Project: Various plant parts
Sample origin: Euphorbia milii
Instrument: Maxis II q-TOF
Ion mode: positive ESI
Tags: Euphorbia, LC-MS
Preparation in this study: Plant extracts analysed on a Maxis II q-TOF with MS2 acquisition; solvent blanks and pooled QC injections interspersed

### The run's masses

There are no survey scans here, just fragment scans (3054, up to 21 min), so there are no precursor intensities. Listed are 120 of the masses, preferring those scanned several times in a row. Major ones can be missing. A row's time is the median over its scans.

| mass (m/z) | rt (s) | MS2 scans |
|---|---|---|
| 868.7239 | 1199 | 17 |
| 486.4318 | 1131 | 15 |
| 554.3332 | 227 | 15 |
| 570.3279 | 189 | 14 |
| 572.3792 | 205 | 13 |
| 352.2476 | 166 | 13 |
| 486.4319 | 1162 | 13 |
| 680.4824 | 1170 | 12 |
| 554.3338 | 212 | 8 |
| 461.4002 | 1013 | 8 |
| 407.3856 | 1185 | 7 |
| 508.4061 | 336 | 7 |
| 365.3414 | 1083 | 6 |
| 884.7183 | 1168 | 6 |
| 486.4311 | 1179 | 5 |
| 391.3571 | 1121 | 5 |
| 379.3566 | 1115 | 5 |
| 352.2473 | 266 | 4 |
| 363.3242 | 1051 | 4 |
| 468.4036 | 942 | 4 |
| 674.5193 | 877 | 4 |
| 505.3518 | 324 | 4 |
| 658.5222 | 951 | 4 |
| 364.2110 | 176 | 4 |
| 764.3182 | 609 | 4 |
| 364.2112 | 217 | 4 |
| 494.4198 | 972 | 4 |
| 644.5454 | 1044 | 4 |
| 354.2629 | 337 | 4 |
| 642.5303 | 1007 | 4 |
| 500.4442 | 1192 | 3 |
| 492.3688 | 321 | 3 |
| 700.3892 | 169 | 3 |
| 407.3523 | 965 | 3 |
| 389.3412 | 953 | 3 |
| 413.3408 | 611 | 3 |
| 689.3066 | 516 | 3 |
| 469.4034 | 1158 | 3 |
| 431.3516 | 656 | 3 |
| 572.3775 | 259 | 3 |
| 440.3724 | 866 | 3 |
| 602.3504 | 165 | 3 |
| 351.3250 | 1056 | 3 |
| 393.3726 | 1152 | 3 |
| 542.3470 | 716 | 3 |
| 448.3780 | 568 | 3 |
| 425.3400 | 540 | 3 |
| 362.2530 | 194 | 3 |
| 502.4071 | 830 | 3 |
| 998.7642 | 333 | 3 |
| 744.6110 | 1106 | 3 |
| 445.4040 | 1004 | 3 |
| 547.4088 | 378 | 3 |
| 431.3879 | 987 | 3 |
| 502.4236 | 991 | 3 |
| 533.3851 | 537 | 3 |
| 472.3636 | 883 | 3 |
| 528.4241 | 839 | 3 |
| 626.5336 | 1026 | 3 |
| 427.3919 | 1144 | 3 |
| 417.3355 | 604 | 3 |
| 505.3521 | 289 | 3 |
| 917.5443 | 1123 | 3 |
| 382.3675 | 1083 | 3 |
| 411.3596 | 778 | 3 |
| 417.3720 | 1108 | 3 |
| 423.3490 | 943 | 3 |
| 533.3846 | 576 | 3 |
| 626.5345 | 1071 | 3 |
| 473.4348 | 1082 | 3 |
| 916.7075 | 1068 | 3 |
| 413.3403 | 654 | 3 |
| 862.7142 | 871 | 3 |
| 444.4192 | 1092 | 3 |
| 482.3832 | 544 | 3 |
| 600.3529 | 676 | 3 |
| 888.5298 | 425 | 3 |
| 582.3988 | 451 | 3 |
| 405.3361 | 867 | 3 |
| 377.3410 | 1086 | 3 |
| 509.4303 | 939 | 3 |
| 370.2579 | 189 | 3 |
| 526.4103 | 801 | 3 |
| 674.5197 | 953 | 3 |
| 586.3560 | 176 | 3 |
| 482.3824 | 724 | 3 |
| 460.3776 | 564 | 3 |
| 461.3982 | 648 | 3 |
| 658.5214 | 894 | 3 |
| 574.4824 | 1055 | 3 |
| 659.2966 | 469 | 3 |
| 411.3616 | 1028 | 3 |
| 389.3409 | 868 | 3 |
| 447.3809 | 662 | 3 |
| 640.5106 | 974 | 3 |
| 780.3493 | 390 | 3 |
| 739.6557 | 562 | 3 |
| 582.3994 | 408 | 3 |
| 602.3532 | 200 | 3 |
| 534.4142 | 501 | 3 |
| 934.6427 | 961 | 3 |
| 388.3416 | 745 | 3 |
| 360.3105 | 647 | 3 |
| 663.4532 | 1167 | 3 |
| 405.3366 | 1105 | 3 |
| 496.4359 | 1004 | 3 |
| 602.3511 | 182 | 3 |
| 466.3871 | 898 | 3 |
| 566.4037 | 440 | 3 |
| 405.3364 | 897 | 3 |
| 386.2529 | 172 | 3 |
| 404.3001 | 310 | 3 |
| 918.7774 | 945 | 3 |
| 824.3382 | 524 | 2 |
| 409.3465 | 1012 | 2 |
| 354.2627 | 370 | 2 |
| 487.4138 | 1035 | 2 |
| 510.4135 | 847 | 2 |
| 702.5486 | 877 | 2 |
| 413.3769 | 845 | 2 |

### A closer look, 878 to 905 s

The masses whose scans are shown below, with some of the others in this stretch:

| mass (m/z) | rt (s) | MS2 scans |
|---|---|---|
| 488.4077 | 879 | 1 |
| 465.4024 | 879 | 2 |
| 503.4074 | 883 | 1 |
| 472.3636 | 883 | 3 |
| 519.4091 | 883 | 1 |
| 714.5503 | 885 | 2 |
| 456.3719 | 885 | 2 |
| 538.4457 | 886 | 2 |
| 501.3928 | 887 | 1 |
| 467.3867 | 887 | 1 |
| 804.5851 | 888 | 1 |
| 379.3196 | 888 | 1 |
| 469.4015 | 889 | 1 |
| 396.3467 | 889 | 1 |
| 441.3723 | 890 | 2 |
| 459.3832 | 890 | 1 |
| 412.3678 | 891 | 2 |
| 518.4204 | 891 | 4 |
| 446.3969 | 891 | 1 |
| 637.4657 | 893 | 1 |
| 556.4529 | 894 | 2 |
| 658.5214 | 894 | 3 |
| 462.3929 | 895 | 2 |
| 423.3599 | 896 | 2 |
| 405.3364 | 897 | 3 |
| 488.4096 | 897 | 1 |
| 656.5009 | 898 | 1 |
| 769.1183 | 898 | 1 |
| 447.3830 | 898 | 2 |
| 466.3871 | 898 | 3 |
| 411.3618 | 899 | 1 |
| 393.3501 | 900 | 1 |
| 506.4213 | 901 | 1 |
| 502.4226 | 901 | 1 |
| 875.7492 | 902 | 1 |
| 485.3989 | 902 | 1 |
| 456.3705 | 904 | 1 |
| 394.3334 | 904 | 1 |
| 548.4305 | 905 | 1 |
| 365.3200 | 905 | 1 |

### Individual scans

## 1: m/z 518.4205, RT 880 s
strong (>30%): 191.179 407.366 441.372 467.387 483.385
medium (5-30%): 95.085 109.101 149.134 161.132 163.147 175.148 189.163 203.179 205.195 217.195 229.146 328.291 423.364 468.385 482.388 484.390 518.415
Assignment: C32H56NO4+; most likely C32H52O4 as [M+NH4]+. No structure assigned. (p = 0.80).
Assigned peaks: 518.415 = C32H56NO4+ (precursor); 483.385 = C32H51O3+ loss of H2O + NH3; 468.385 = C31H50NO2+; 441.372 = C30H49O2+ loss of C2H7NO2; 423.364 = C30H47O+; 407.366 = C30H47+; 217.195 = C16H25+; 205.195 = C15H25+; 203.179 = C15H23+; 191.179 = C14H23+; 189.163 = C14H21+; 175.148 = C13H19+; 163.147 = C12H19+; 109.101 = C8H13+; 95.085 = C7H11+

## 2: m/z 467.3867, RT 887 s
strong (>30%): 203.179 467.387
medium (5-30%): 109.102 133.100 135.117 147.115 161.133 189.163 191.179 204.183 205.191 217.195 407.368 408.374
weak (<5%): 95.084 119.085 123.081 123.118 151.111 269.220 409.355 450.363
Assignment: Composition C32H51O2+; not identified further. (p = 0.95).
Assigned peaks: 467.387 = C32H51O2+ (precursor); 407.368 = C30H47+ loss of C2H4O2; 217.195 = C16H25+; 203.179 = C15H23+; 191.179 = C14H23+; 189.163 = C14H21+; 151.111 = C10H15O+; 147.115 = C11H15+; 135.117 = C10H15+; 109.102 = C8H13+; 95.084 = C7H11+

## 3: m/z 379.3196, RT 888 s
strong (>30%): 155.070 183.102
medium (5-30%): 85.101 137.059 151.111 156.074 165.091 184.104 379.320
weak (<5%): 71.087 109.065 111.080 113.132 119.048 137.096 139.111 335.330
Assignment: Ion formula probably C24H43O3+. (p = 0.68).
Assigned peaks: 379.320 = C24H43O3+ (precursor); 183.102 = C10H15O3+; 165.091 = C10H13O2+; 155.070 = C8H11O3+; 151.111 = C10H15O+; 137.059 = C8H9O2+; 85.101 = C6H13+
Candidates for C24H42O3 [M+H]+, with the chance of each: 4-hexadecoxy-5-methylcyclohexa-1,3-diene-1-carboxylic acid, CCCCCCCCCCCCCCCCOC1=CC=C(C(=O)O)CC1C (0.17); not listed (0.83)

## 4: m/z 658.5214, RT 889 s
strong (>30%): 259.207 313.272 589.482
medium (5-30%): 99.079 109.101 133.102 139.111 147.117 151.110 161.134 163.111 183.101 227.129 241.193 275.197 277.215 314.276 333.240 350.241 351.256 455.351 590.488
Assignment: No formula scored well. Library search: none.

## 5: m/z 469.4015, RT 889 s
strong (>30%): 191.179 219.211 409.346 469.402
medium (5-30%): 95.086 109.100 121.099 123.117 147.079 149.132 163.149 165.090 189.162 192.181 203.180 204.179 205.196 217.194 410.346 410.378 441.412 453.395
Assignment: Ion formula probably C32H53O2+. (p = 0.79). Likely class: Prenol lipids.
Assigned peaks: 469.402 = C32H53O2+ (precursor); 441.412 = C31H53O+ loss of CO; 409.346 = C29H45O+ loss of C3H8O; 219.211 = C16H27+; 217.194 = C16H25+; 205.196 = C15H25+; 203.180 = C15H23+; 191.179 = C14H23+; 189.162 = C14H21+; 165.090 = C10H13O2+; 163.149 = C12H19+; 147.079 = C10H11O+; 123.117 = C9H15+; 109.100 = C8H13+; 95.086 = C7H11+
Candidates for C32H52O2 [M+H]+, with the chance of each: CCC(=O)C12CCC(C)(C)CC1C1=CCC3C4(C)CCC(O)C(C)(C)C4CCC3(C)C1(C)CC2 (0.06); taraxasterol acetate, C=C1CCC2(C)CCC3(C)C(CCC4C5(C)CCC(OC(C)=O)C(C)(C)C5CCC43C)C2C1C (0.04); beta-amyrin acetate, CC(=O)OC1CCC2(C)C(CCC3(C)C2CC=C2C4CC(C)(C)CCC4(C)CCC23C)C1(C)C (0.04); not listed (0.86)

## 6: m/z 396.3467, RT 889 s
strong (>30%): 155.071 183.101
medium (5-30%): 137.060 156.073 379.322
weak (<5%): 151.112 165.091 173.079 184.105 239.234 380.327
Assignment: Best formula C24H45NO3 as [M+H]+; not identified further.
Assigned peaks: 379.322 = C24H43O3+ loss of NH3; 183.101 = C10H15O3+; 155.071 = C8H11O3+; 137.060 = C8H9O2+

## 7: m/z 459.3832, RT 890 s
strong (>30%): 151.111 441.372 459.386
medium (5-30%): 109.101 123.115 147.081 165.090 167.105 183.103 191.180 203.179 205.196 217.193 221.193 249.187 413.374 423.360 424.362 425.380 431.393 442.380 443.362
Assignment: C30H51O3+; most likely C30H50O3 as [M+H]+. No structure assigned. (p = 0.83).
Assigned peaks: 459.386 = C30H51O3+ (precursor); 441.372 = C30H49O2+ loss of H2O; 423.360 = C30H47O+ loss of 2 H2O; 413.374 = C29H49O+ loss of CH2O2; 249.187 = C16H25O2+; 217.193 = C16H25+; 205.196 = C15H25+; 203.179 = C15H23+; 191.180 = C14H23+; 183.103 = C10H15O3+; 167.105 = C10H15O2+; 165.090 = C10H13O2+; 151.111 = C10H15O+; 147.081 = C10H11O+; 123.115 = C9H15+; 109.101 = C8H13+

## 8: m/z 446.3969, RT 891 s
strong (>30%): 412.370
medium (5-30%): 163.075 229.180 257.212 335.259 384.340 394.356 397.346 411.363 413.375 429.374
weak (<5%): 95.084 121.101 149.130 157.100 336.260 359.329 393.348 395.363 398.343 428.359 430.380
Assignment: C29H52NO2+; most likely C29H48O2 as [M+NH4]+. No structure assigned. (p = 0.88).
Assigned peaks: 429.374 = C29H49O2+ loss of NH3; 411.363 = C29H47O+ loss of H2O + NH3; 397.346 = C28H45O+; 393.348 = C29H45+ loss of 2 H2O + NH3; 163.075 = C10H11O2+; 95.084 = C7H11+

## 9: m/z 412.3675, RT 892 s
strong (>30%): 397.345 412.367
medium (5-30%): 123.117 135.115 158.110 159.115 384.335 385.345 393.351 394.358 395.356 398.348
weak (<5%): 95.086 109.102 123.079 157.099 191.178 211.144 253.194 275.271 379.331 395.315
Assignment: Mass differences fit H2O to 394.358, C2H4 to 384.335. By mass alone: 123.117 C9H15+, 109.102 C8H13+, 95.086 C7H11+. No formula scored well. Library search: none.

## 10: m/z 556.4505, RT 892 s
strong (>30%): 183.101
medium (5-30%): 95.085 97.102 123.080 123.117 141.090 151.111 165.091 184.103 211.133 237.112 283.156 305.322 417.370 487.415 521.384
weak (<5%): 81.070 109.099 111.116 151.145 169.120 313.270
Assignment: By mass alone: 123.117 C9H15+, 97.102 C7H13+. No formula scored well. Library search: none.

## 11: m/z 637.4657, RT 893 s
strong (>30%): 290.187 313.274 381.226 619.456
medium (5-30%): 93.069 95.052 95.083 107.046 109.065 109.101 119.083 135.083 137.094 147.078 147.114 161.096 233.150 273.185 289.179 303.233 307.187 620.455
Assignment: C37H65O8+; most likely C37H64O8 as [M+H]+. No structure assigned. (p = 0.83).
Assigned peaks: 619.456 = C37H63O7+ loss of H2O; 381.226 = C21H33O6+; 313.274 = C19H37O3+; 307.187 = C18H27O4+; 303.233 = C20H31O2+; 289.179 = C18H25O3+; 273.185 = C18H25O2+; 161.096 = C11H13O+; 137.094 = C9H13O+; 109.101 = C8H13+; 109.065 = C7H9O+; 93.069 = C7H9+

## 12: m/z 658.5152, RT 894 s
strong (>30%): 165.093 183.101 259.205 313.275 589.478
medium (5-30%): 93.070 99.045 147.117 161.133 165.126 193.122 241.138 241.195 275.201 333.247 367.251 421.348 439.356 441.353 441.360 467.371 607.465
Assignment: By mass alone: 93.070 C7H9+. No formula scored well. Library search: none.

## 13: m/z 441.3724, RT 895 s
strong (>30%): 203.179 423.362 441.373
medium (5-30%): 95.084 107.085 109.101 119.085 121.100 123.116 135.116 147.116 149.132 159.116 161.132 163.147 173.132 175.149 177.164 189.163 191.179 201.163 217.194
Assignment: Composition C30H49O2+; not identified further. (p = 1.00). Likely class: Prenol lipids.
Assigned peaks: 441.373 = C30H49O2+ (precursor); 423.362 = C30H47O+ loss of H2O; 217.194 = C16H25+; 203.179 = C15H23+; 201.163 = C15H21+; 191.179 = C14H23+; 189.163 = C14H21+; 177.164 = C13H21+; 175.149 = C13H19+; 173.132 = C13H17+; 163.147 = C12H19+; 159.116 = C12H15+; 147.116 = C11H15+; 135.116 = C10H15+; 123.116 = C9H15+; 119.085 = C9H11+; 109.101 = C8H13+; 107.085 = C8H11+; 95.084 = C7H11+

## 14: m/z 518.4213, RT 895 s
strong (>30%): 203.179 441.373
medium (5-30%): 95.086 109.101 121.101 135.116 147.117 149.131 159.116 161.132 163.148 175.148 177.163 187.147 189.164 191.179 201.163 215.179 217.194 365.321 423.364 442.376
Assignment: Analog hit: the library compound | CC(=O)OC1CC(=O)C2(C)C(CCC3(C)C2CCC2C4(C)CCC(C(C)C)=C4CCC23C)C1(C)C | [M+NH4]+ | delta +18.0106 | +H2O. (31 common, 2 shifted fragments) Ion formula C32H56NO4+. The scaffold is a hypothesis.
Assigned peaks: 441.373 = C30H49O2+ loss of C2H7NO2; 423.364 = C30H47O+; 217.194 = C16H25+; 215.179 = C16H23+; 203.179 = C15H23+; 201.163 = C15H21+; 191.179 = C14H23+; 189.164 = C14H21+; 187.147 = C14H19+; 177.163 = C13H21+; 175.148 = C13H19+; 163.148 = C12H19+; 159.116 = C12H15+; 147.117 = C11H15+; 135.116 = C10H15+; 109.101 = C8H13+; 95.086 = C7H11+

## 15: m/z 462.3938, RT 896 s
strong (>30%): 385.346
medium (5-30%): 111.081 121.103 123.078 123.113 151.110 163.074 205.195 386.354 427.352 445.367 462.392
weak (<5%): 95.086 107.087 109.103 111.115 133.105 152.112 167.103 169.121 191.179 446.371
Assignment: Ion formula probably C29H52NO3+. (p = 0.86).
Assigned peaks: 462.392 = C29H52NO3+ (precursor); 445.367 = C29H49O3+ loss of NH3; 427.352 = C29H47O2+ loss of H2O + NH3; 385.346 = C27H45O+ loss of C2H7NO2; 205.195 = C15H25+; 163.074 = C10H11O2+; 151.110 = C10H15O+; 123.078 = C8H11O+; 111.115 = C8H15+; 111.081 = C7H11O+; 109.103 = C8H13+

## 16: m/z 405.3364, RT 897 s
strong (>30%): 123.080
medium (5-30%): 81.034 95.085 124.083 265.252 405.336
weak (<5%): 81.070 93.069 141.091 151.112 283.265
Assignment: Ion formula probably C24H46NaO3+. Another ion of the same compound would help confirm this. (p = 0.59).
Assigned peaks: 405.336 = C24H46NaO3+ (precursor); 151.112 = C10H15O+; 123.080 = C8H11O+; 95.085 = C7H11+; 81.034 = C5H5O+

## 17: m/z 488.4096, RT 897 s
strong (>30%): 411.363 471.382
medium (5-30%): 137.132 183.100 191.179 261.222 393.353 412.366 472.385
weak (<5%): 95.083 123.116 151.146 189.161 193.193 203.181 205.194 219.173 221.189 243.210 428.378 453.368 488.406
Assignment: C31H54NO3+; most likely C31H50O3 as [M+NH4]+. No structure assigned. (p = 0.97).
Assigned peaks: 488.406 = C31H54NO3+ (precursor); 471.382 = C31H51O3+ loss of NH3; 411.363 = C29H47O+ loss of C2H7NO2; 393.353 = C29H45+; 261.222 = C18H29O+; 219.173 = C15H23O+; 203.181 = C15H23+; 191.179 = C14H23+; 183.100 = C10H15O3+; 151.146 = C11H19+; 137.132 = C10H17+

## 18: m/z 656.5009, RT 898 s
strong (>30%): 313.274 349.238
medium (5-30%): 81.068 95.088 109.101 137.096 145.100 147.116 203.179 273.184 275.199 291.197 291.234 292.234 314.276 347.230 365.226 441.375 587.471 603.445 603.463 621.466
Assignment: Ion formula probably C37H70NO8+. This scan alone may not settle the call. (p = 0.64).
Assigned peaks: 621.466 = C37H65O7+ loss of H2O + NH3; 603.463 = C37H63O6+ loss of 2 H2O + NH3; 349.238 = C21H33O4+; 313.274 = C19H37O3+; 291.234 = C19H31O2+; 291.197 = C18H27O3+; 275.199 = C18H27O2+; 273.184 = C18H25O2+; 203.179 = C15H23+; 147.116 = C11H15+; 145.100 = C11H13+; 137.096 = C9H13O+; 109.101 = C8H13+; 81.068 = C6H9+

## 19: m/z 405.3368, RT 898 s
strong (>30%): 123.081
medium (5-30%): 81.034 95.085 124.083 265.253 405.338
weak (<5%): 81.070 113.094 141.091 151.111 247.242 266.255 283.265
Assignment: Ion formula probably C24H46NaO3+. Another ion of the same compound would help confirm this. (p = 0.53).
Assigned peaks: 405.338 = C24H46NaO3+ (precursor); 123.081 = C8H11O+; 95.085 = C7H11+; 81.034 = C5H5O+

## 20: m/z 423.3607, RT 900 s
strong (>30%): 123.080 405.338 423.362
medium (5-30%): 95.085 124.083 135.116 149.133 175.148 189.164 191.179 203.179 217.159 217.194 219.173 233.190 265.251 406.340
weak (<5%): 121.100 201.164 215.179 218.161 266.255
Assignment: Ion formula probably C30H47O+. This scan alone may not settle the call. (p = 0.88).
Assigned peaks: 423.362 = C30H47O+ (precursor); 265.251 = C18H33O+; 233.190 = C16H25O+; 219.173 = C15H23O+; 217.194 = C16H25+; 217.159 = C15H21O+; 215.179 = C16H23+; 203.179 = C15H23+; 201.164 = C15H21+; 191.179 = C14H23+; 189.164 = C14H21+; 175.148 = C13H19+; 135.116 = C10H15+; 123.080 = C8H11O+; 95.085 = C7H11+

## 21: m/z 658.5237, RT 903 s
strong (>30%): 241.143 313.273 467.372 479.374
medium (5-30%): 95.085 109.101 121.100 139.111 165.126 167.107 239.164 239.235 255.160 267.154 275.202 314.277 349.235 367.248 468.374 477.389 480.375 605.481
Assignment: C37H72NO8+; most likely C37H68O8 as [M+NH4]+. No structure assigned. (p = 0.97).
Assigned peaks: 605.481 = C37H65O6+ loss of 2 H2O + NH3; 467.372 = C28H51O5+; 349.235 = C21H33O4+; 313.273 = C19H37O3+; 275.202 = C18H27O2+; 255.160 = C14H23O4+; 241.143 = C13H21O4+; 239.235 = C16H31O+; 239.164 = C14H23O3+; 167.107 = C10H15O2+; 165.126 = C11H17O+; 139.111 = C9H15O+; 109.101 = C8H13+; 95.085 = C7H11+

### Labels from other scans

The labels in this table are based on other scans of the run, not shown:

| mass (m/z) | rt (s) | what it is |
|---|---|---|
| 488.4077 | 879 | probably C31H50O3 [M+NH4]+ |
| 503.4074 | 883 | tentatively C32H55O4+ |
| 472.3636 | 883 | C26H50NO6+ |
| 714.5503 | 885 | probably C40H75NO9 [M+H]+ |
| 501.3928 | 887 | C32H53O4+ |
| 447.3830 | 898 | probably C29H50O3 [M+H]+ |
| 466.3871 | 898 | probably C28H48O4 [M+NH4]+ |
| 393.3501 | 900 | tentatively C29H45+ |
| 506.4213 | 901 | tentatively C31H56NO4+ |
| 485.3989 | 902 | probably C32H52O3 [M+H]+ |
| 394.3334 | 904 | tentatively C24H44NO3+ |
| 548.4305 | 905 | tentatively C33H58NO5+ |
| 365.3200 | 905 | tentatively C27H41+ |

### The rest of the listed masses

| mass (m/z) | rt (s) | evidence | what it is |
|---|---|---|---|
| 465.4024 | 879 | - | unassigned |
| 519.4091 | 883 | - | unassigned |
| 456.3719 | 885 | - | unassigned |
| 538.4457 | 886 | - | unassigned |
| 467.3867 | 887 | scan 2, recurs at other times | C32H51O2+ (perhaps background, or a peak's tail) |
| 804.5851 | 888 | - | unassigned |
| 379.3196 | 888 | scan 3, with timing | probably [M+H-NH3]+ of the molecule that gives 396.3467 (C24H45NO3) |
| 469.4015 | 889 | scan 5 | tentatively C32H53O2+ |
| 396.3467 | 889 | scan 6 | probably C24H45NO3 [M+H]+ |
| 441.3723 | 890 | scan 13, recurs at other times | C30H49O2+ (perhaps background, or a peak's tail) |
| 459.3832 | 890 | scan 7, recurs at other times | probably C30H50O3 [M+H]+ (perhaps background, or a peak's tail) |
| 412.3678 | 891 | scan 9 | unassigned |
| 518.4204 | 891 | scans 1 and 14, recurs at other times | probably C32H52O4 [M+NH4]+ (perhaps background, or a peak's tail) |
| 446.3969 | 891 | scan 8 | probably C29H48O2 [M+NH4]+ |
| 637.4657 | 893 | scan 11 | probably C37H64O8 [M+H]+ |
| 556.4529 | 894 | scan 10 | unassigned |
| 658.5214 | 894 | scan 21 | probably C37H68O8 [M+NH4]+ |
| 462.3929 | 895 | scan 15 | tentatively C29H52NO3+ |
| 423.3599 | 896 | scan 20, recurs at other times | tentatively C30H47O+ (perhaps background, or a peak's tail) |
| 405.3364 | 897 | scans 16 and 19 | tentatively C24H46NaO3+ |
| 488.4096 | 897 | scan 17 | probably C31H50O3 [M+NH4]+ |
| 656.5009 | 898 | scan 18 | tentatively C37H70NO8+ |
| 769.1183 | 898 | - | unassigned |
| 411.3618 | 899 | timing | probably [M+H-2H2O]+ of the molecule that gives 447.3830 (C29H50O3) |
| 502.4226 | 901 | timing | probably [M+NH4]+ of the molecule that gives 485.3989 (C32H52O3) |
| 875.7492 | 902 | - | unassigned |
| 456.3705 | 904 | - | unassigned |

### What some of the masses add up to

- At 889 s, 2 masses probably come from one molecule, C24H45NO3: 396.3467 [M+H]+ and 379.3196 [M+H-NH3]+.
- At 898 s, 2 masses probably come from one molecule, C29H50O3: 447.3830 [M+H]+ and 411.3618 [M+H-2H2O]+.
- At 902 s, 2 masses probably come from one molecule, C32H52O3: 485.3989 [M+H]+ and 502.4226 [M+NH4]+.